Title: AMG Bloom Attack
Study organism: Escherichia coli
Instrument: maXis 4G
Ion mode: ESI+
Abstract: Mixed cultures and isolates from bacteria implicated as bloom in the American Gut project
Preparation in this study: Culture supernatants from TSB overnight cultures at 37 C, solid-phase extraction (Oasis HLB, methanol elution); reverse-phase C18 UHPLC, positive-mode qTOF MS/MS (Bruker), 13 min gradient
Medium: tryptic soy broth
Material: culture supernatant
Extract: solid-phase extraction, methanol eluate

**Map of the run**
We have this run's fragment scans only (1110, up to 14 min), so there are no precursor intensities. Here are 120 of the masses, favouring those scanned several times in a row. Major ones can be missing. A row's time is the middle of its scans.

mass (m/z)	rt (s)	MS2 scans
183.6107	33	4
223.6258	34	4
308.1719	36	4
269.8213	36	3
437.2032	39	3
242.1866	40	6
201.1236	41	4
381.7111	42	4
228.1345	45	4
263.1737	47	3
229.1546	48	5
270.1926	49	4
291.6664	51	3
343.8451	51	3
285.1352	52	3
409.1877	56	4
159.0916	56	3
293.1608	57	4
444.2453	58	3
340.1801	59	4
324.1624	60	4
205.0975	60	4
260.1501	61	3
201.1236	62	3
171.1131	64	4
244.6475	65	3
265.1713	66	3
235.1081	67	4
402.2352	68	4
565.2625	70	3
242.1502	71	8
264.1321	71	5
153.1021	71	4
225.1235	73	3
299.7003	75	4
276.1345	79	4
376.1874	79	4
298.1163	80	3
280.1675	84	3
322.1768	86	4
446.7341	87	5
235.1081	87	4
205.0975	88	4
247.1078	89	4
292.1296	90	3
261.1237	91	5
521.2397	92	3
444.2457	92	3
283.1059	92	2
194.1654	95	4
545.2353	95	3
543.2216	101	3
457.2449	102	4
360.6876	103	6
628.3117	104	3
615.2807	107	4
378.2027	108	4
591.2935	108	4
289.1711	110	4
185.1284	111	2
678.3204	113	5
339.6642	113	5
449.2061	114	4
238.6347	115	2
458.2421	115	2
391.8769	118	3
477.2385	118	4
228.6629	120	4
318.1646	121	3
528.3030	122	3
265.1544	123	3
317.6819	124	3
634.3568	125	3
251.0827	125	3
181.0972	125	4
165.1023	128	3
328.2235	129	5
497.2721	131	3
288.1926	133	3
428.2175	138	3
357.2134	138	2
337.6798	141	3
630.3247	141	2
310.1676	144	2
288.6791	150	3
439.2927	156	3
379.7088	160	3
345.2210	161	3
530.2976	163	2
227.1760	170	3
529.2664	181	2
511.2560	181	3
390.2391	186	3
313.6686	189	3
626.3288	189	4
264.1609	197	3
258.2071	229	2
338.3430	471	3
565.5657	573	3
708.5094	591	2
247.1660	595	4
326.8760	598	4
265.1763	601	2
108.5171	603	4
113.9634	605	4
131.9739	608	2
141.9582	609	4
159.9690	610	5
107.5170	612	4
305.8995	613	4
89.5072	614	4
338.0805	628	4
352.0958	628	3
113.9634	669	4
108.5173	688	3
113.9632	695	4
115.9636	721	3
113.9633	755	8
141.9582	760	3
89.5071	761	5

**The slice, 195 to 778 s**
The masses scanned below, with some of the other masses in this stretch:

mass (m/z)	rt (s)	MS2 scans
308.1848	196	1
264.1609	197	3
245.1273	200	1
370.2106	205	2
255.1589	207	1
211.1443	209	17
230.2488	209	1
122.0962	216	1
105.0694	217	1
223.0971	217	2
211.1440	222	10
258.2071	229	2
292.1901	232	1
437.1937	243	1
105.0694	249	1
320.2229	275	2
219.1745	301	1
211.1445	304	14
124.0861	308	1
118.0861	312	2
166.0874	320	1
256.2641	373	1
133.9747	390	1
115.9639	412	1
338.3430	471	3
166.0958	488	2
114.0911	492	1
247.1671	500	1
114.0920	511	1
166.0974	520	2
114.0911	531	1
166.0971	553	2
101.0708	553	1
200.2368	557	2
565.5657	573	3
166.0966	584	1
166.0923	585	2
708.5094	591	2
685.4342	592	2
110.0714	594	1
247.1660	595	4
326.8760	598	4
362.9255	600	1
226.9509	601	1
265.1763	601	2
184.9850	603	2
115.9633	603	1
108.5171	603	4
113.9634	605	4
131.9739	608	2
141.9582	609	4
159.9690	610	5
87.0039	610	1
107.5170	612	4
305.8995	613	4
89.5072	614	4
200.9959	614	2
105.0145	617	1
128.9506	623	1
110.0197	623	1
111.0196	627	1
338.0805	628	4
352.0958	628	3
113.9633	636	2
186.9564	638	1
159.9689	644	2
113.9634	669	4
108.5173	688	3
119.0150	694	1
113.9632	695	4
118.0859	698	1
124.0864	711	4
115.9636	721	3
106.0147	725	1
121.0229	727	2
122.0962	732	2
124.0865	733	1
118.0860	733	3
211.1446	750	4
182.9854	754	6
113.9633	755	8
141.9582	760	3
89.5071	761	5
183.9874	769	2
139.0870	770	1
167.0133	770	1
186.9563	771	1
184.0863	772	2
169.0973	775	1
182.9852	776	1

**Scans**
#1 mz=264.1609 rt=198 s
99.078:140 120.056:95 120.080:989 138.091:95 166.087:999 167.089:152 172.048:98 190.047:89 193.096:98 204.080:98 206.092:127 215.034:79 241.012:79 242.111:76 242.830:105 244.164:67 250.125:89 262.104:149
Tentatively Phe-C6:0, CCCCCC(=O)NC(Cc1ccccc1)C(=O)O or a related isomer (C15H21NO3, [M+H]+). A better scan would help confirm this.
Ranked candidates for C15H21NO3 [M+H]+:
  Phe-C6:0, CCCCCC(=O)NC(Cc1ccccc1)C(=O)O, p=38%
  2-(4-methylpentanoylamino)-3-phenylpropanoic acid, CC(C)CCC(=O)NC(Cc1ccccc1)C(=O)O, p=15%
  not listed, p=47%
Peak formulas, by exact mass:
  166.087 = C9H12NO2+ (loss of C6H10O)
  138.091 = C8H12NO+
  120.080 = C8H10N+

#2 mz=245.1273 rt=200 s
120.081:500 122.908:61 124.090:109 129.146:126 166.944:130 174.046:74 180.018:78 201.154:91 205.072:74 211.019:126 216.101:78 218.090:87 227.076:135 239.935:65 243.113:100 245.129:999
Tentative composition C14H17N2O2+. A better scan would help confirm this.

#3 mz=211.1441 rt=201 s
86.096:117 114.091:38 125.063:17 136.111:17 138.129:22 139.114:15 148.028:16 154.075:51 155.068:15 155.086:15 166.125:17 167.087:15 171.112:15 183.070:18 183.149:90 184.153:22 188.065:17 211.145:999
Tentatively Cyclo(proline-leucine), CC(C)CC1NC(=O)C2CCCN2C1=O or a related isomer (C11H18N2O2, [M+H]+). Class: Carboxylic acids and derivatives.
Peak formulas, by exact mass:
  211.145 = C11H19N2O2+ (precursor)
  183.149 = C10H19N2O+ (loss of CO)
  171.112 = C8H15N2O2+ (loss of C3H4)
  138.129 = C9H16N+ (loss of C2H3NO2)
  136.111 = C9H14N+ (loss of C2H5NO2)
  114.091 = C6H12NO+ (loss of C5H7NO)
  86.096 = C5H12N+

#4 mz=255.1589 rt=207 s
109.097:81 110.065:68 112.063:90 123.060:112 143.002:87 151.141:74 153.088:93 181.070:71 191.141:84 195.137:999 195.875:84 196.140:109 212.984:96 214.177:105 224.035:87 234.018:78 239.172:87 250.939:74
Tentative composition C14H23O4+. A better scan would help confirm this.
Peak formulas, by exact mass:
  195.137 = C12H19O2+ (loss of C2H4O2)
  191.141 = C13H19O+ (loss of CH2O2 + H2O)

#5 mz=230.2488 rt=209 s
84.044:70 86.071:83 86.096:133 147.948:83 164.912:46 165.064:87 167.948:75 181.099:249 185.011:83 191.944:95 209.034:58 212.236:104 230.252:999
Neutral losses: H2O to 212.236. Small ions: 86.096 C5H12N+.

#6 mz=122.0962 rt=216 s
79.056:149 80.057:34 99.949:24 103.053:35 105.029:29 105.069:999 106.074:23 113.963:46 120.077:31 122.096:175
Ion formula C8H12N+; adduct and structure open. Class: Benzene and substituted derivatives. A better scan would help confirm this.
Peak formulas, by exact mass:
  122.096 = C8H12N+ (precursor)
  105.069 = C8H9+ (loss of NH3)

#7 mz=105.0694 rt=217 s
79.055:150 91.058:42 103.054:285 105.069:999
Ion formula C8H9+; adduct and structure open. A better scan would help confirm this.

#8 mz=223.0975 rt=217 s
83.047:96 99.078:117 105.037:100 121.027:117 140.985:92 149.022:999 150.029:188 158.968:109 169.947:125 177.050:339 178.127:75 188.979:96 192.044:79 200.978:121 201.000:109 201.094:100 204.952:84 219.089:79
Ion formula C12H15O4+; adduct and structure open. A better scan would help confirm this. Some main peaks are unassigned, so the spectrum may be mixed.

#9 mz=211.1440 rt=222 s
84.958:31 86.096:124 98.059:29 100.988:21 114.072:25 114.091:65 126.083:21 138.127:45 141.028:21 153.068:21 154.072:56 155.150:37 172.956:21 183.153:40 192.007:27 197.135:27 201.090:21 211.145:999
Tentatively Cyclo(proline-leucine), CC(C)CC1NC(=O)C2CCCN2C1=O or a related isomer (C11H18N2O2, [M+H]+).

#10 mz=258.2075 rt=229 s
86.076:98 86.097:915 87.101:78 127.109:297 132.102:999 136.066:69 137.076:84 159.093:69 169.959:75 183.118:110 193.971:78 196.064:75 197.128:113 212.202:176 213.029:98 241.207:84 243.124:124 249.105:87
Likely formula C14H27NO3 ([M+H]+, ion C14H28NO3+). Class: Carboxylic acids and derivatives. A better scan would help confirm this.
Peak formulas, by exact mass:
  212.202 = C13H26NO+ (loss of CH2O2)
  132.102 = C6H14NO2+
  86.097 = C5H12N+

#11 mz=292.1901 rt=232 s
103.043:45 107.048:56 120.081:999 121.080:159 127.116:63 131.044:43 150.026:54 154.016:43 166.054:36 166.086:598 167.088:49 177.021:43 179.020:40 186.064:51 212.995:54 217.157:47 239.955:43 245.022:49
Likely formula C17H25NO3 ([M+H]+, ion C17H26NO3+). A better scan would help confirm this.
Ranked candidates for C17H25NO3 [M+H]+:
  Phe-C8:0, CCCCCCCC(=O)NC(Cc1ccccc1)C(=O)O, p=19%
  CC(C)CCCCC(=O)NC(Cc1ccccc1)C(=O)O (in silico), p=3%
  not listed, p=78%
Peak formulas, by exact mass:
  217.157 = C15H21O+ (loss of C2H5NO2)
  166.086 = C9H12NO2+
  120.081 = C8H10N+
  107.048 = C7H7O+

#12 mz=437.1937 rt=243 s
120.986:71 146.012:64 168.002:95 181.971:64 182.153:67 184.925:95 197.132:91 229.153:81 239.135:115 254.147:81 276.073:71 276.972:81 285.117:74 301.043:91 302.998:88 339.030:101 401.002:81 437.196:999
Ion formula C24H30NaO6+; adduct and structure open. This ion alone may not settle the call.

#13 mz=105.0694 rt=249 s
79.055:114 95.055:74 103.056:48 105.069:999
Ion formula C8H9+; adduct and structure open. A better scan would help confirm this.

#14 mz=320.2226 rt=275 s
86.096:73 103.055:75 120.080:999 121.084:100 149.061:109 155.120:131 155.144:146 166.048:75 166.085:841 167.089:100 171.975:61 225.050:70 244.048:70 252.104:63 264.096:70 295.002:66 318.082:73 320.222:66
Tentatively Phe-C10:0, CCCCCCCCCC(=O)NC(Cc1ccccc1)C(=O)O or a related isomer (C19H29NO3, [M+H]+). Class: Carboxylic acids and derivatives. A better scan would help confirm this.
Ranked candidates for C19H29NO3 [M+H]+:
  Phe-C10:0, CCCCCCCCCC(=O)NC(Cc1ccccc1)C(=O)O, p=38%
  2-(3,7-dimethyloctanoylamino)-3-phenylpropanoic acid, CC(C)CCCC(C)CC(=O)NC(Cc1ccccc1)C(=O)O, p=10%
  not listed, p=52%
Peak formulas, by exact mass:
  320.222 = C19H30NO3+ (precursor)
  166.085 = C9H12NO2+
  166.048 = C8H8NO3+
  155.144 = C10H19O+
  120.080 = C8H10N+
  103.055 = C8H7+
  86.096 = C5H12N+

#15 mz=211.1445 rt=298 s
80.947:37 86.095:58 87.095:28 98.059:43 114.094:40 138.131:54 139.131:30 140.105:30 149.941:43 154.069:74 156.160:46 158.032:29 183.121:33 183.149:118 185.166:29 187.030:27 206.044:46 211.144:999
Tentatively Cyclo(proline-leucine), CC(C)CC1NC(=O)C2CCCN2C1=O or a related isomer (C11H18N2O2, [M+H]+).

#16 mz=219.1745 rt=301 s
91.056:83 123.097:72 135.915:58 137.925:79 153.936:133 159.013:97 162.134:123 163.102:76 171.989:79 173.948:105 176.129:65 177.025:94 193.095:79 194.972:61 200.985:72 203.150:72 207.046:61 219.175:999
Tentative composition C15H23O+. A better scan would help confirm this.

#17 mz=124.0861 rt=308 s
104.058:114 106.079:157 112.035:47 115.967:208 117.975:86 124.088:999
Ion formula C6H10N3+; adduct and structure open. A better scan would help confirm this.

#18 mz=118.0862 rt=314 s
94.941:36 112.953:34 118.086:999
Tentative composition C5H12NO2+. A better scan would help confirm this.

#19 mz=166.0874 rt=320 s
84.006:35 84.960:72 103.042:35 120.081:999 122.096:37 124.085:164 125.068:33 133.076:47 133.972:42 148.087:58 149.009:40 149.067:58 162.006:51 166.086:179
Ion formula C9H12NO2+; adduct and structure open. A better scan would help confirm this.
Ranked candidates:
  Cinnamic acid, O=C(O)C=Cc1ccccc1 as [M+NH4]+, p=24%
  Phenylalanine, NC(Cc1ccccc1)C(=O)O as [M+H]+, p=8%
  not listed, p=68%
Peak formulas, by exact mass:
  166.086 = C9H12NO2+ (precursor)
  120.081 = C8H10N+ (loss of CH2O2)

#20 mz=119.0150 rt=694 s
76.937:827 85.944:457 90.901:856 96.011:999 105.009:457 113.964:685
Reads as inorganic or metal-containing ion.

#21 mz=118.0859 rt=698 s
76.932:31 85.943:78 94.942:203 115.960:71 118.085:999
Tentative composition C5H12NO2+.

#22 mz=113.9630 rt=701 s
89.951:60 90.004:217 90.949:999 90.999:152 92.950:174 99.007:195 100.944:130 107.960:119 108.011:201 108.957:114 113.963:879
Reads as inorganic or metal-containing ion.

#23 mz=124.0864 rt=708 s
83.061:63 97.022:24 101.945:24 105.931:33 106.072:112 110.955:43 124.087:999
Ion formula C6H10N3+; adduct and structure open. A better scan would help confirm this.

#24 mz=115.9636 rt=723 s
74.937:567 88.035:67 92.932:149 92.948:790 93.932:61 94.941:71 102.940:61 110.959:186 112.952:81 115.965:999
Reads as inorganic or metal-containing ion.

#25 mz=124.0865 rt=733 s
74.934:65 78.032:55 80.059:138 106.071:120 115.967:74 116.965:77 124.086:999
Ion formula C6H10N3+; adduct and structure open. A better scan would help confirm this.

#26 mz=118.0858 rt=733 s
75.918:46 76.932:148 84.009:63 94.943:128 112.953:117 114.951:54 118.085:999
Ion formula C5H12NO2+; adduct and structure open. A better scan would help confirm this.

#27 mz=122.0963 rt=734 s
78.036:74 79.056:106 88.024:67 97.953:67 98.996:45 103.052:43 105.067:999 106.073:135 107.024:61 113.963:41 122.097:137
Ion formula C8H12N+; adduct and structure open. A better scan would help confirm this.

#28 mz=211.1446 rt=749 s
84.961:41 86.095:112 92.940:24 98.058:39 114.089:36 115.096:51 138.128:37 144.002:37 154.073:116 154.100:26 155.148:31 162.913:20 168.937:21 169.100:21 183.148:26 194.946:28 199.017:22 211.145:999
Tentatively Cyclo(proline-leucine), CC(C)CC1NC(=O)C2CCCN2C1=O or a related isomer (C11H18N2O2, [M+H]+).

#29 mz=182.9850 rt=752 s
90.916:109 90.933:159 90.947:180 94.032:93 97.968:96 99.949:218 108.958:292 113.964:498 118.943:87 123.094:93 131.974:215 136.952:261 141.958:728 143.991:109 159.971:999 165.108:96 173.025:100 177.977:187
Reads as inorganic or metal-containing ion. A better scan would help confirm this.

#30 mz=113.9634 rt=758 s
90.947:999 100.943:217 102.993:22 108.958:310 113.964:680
Reads as inorganic or metal-containing ion.

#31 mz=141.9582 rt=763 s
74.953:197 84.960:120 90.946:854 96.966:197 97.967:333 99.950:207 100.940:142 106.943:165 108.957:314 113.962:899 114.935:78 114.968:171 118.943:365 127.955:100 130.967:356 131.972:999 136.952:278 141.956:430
Reads as inorganic or metal-containing ion.

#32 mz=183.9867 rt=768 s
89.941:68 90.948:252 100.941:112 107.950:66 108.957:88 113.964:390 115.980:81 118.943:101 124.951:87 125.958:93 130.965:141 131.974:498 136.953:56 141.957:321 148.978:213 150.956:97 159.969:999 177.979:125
Reads as inorganic or metal-containing ion.

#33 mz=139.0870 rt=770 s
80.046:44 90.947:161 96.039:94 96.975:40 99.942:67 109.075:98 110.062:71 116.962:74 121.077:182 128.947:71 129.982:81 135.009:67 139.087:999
Likely formula C7H10N2O ([M+H]+, ion C7H11N2O+).

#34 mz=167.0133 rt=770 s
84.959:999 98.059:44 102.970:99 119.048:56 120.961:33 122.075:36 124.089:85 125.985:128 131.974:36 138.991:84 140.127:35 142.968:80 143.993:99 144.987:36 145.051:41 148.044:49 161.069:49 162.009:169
Reads as inorganic or metal-containing ion.

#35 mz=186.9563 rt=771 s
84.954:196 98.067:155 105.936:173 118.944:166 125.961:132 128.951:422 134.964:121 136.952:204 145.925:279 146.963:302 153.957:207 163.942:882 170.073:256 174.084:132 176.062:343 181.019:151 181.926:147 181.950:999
Reads as inorganic or metal-containing ion. A better scan would help confirm this.

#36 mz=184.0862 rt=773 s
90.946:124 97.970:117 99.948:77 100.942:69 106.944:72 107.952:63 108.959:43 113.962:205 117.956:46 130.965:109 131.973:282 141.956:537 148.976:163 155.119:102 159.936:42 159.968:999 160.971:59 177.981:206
Reads as inorganic or metal-containing ion.

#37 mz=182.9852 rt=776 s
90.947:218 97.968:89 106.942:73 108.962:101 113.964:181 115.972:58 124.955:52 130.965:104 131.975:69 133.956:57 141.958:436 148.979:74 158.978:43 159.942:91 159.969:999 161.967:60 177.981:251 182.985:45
Reads as inorganic or metal-containing ion.

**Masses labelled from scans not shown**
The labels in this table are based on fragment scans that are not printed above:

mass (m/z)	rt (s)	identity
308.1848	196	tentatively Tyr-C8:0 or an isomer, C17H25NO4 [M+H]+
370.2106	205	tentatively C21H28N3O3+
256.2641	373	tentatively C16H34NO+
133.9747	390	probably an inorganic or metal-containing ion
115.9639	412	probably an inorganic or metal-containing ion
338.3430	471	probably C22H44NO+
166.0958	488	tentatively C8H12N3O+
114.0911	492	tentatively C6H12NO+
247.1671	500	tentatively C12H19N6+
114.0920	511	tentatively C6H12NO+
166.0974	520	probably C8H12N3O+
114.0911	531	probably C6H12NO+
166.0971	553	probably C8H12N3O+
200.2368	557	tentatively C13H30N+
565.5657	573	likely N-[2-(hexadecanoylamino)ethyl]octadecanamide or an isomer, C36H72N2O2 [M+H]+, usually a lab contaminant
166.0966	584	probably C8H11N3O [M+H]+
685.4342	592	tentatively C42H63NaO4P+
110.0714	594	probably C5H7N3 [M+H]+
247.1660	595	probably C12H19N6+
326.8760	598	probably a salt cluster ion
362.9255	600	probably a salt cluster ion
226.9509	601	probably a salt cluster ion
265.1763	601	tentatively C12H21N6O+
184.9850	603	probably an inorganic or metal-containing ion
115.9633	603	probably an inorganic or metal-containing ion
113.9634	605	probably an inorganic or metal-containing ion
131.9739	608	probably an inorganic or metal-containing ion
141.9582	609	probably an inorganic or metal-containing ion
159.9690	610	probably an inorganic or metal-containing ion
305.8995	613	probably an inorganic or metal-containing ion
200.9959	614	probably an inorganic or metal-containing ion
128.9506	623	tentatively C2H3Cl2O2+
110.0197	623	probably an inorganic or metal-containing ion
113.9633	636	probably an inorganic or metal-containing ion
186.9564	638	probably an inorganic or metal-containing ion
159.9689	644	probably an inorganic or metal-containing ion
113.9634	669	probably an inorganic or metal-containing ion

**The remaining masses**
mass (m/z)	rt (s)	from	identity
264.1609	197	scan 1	tentatively Phe-C6:0 or an isomer, C15H21NO3 [M+H]+
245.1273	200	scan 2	tentatively C14H17N2O2+
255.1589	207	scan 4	tentatively C14H23O4+
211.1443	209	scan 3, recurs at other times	tentatively Cyclo(proline-leucine) or an isomer, C11H18N2O2 [M+H]+ (perhaps background, or a peak's tail)
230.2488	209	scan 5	unknown
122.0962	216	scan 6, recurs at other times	probably C8H12N+ (perhaps background, or a peak's tail)
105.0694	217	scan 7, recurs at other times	probably C8H9+ (perhaps background, or a peak's tail)
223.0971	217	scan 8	probably C12H15O4+ (the spectrum may be mixed)
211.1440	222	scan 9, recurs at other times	tentatively Cyclo(proline-leucine) or an isomer, C11H18N2O2 [M+H]+ (perhaps background, or a peak's tail)
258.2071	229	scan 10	probably C14H27NO3 [M+H]+
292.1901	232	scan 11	probably C17H25NO3 [M+H]+
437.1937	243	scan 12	probably C24H30NaO6+
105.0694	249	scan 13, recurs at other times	probably C8H9+ (perhaps background, or a peak's tail)
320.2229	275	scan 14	tentatively Phe-C10:0 or an isomer, C19H29NO3 [M+H]+
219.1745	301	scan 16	tentatively C15H23O+
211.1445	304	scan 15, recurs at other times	tentatively Cyclo(proline-leucine) or an isomer, C11H18N2O2 [M+H]+ (perhaps background, or a peak's tail)
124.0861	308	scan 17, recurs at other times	probably C6H10N3+ (perhaps background, or a peak's tail)
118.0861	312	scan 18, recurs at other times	tentatively C5H12NO2+ (perhaps background, or a peak's tail)
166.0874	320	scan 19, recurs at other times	probably C9H12NO2+ (perhaps background, or a peak's tail)
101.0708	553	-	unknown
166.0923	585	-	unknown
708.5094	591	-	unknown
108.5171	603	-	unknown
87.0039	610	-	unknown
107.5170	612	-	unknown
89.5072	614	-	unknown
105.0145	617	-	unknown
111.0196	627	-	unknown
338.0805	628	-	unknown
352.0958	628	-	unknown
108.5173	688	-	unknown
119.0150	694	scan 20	probably an inorganic or metal-containing ion
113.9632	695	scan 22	probably an inorganic or metal-containing ion
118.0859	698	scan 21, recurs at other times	tentatively C5H12NO2+ (perhaps background, or a peak's tail)
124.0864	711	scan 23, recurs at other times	probably C6H10N3+ (perhaps background, or a peak's tail)
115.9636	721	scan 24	probably an inorganic or metal-containing ion
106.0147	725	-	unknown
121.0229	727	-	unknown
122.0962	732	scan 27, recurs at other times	probably C8H12N+ (perhaps background, or a peak's tail)
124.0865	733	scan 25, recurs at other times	probably C6H10N3+ (perhaps background, or a peak's tail)
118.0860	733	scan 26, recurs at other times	probably C5H12NO2+ (perhaps background, or a peak's tail)
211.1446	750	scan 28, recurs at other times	tentatively Cyclo(proline-leucine) or an isomer, C11H18N2O2 [M+H]+ (perhaps background, or a peak's tail)
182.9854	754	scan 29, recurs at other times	probably an inorganic or metal-containing ion (perhaps background, or a peak's tail)
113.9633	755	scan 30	probably an inorganic or metal-containing ion
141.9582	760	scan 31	probably an inorganic or metal-containing ion
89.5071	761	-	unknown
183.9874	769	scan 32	probably an inorganic or metal-containing ion
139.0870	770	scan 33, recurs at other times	probably C7H10N2O [M+H]+ (perhaps background, or a peak's tail)
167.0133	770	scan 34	probably an inorganic or metal-containing ion
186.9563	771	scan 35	probably an inorganic or metal-containing ion
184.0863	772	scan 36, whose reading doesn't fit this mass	unknown
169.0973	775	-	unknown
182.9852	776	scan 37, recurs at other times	probably an inorganic or metal-containing ion (perhaps background, or a peak's tail)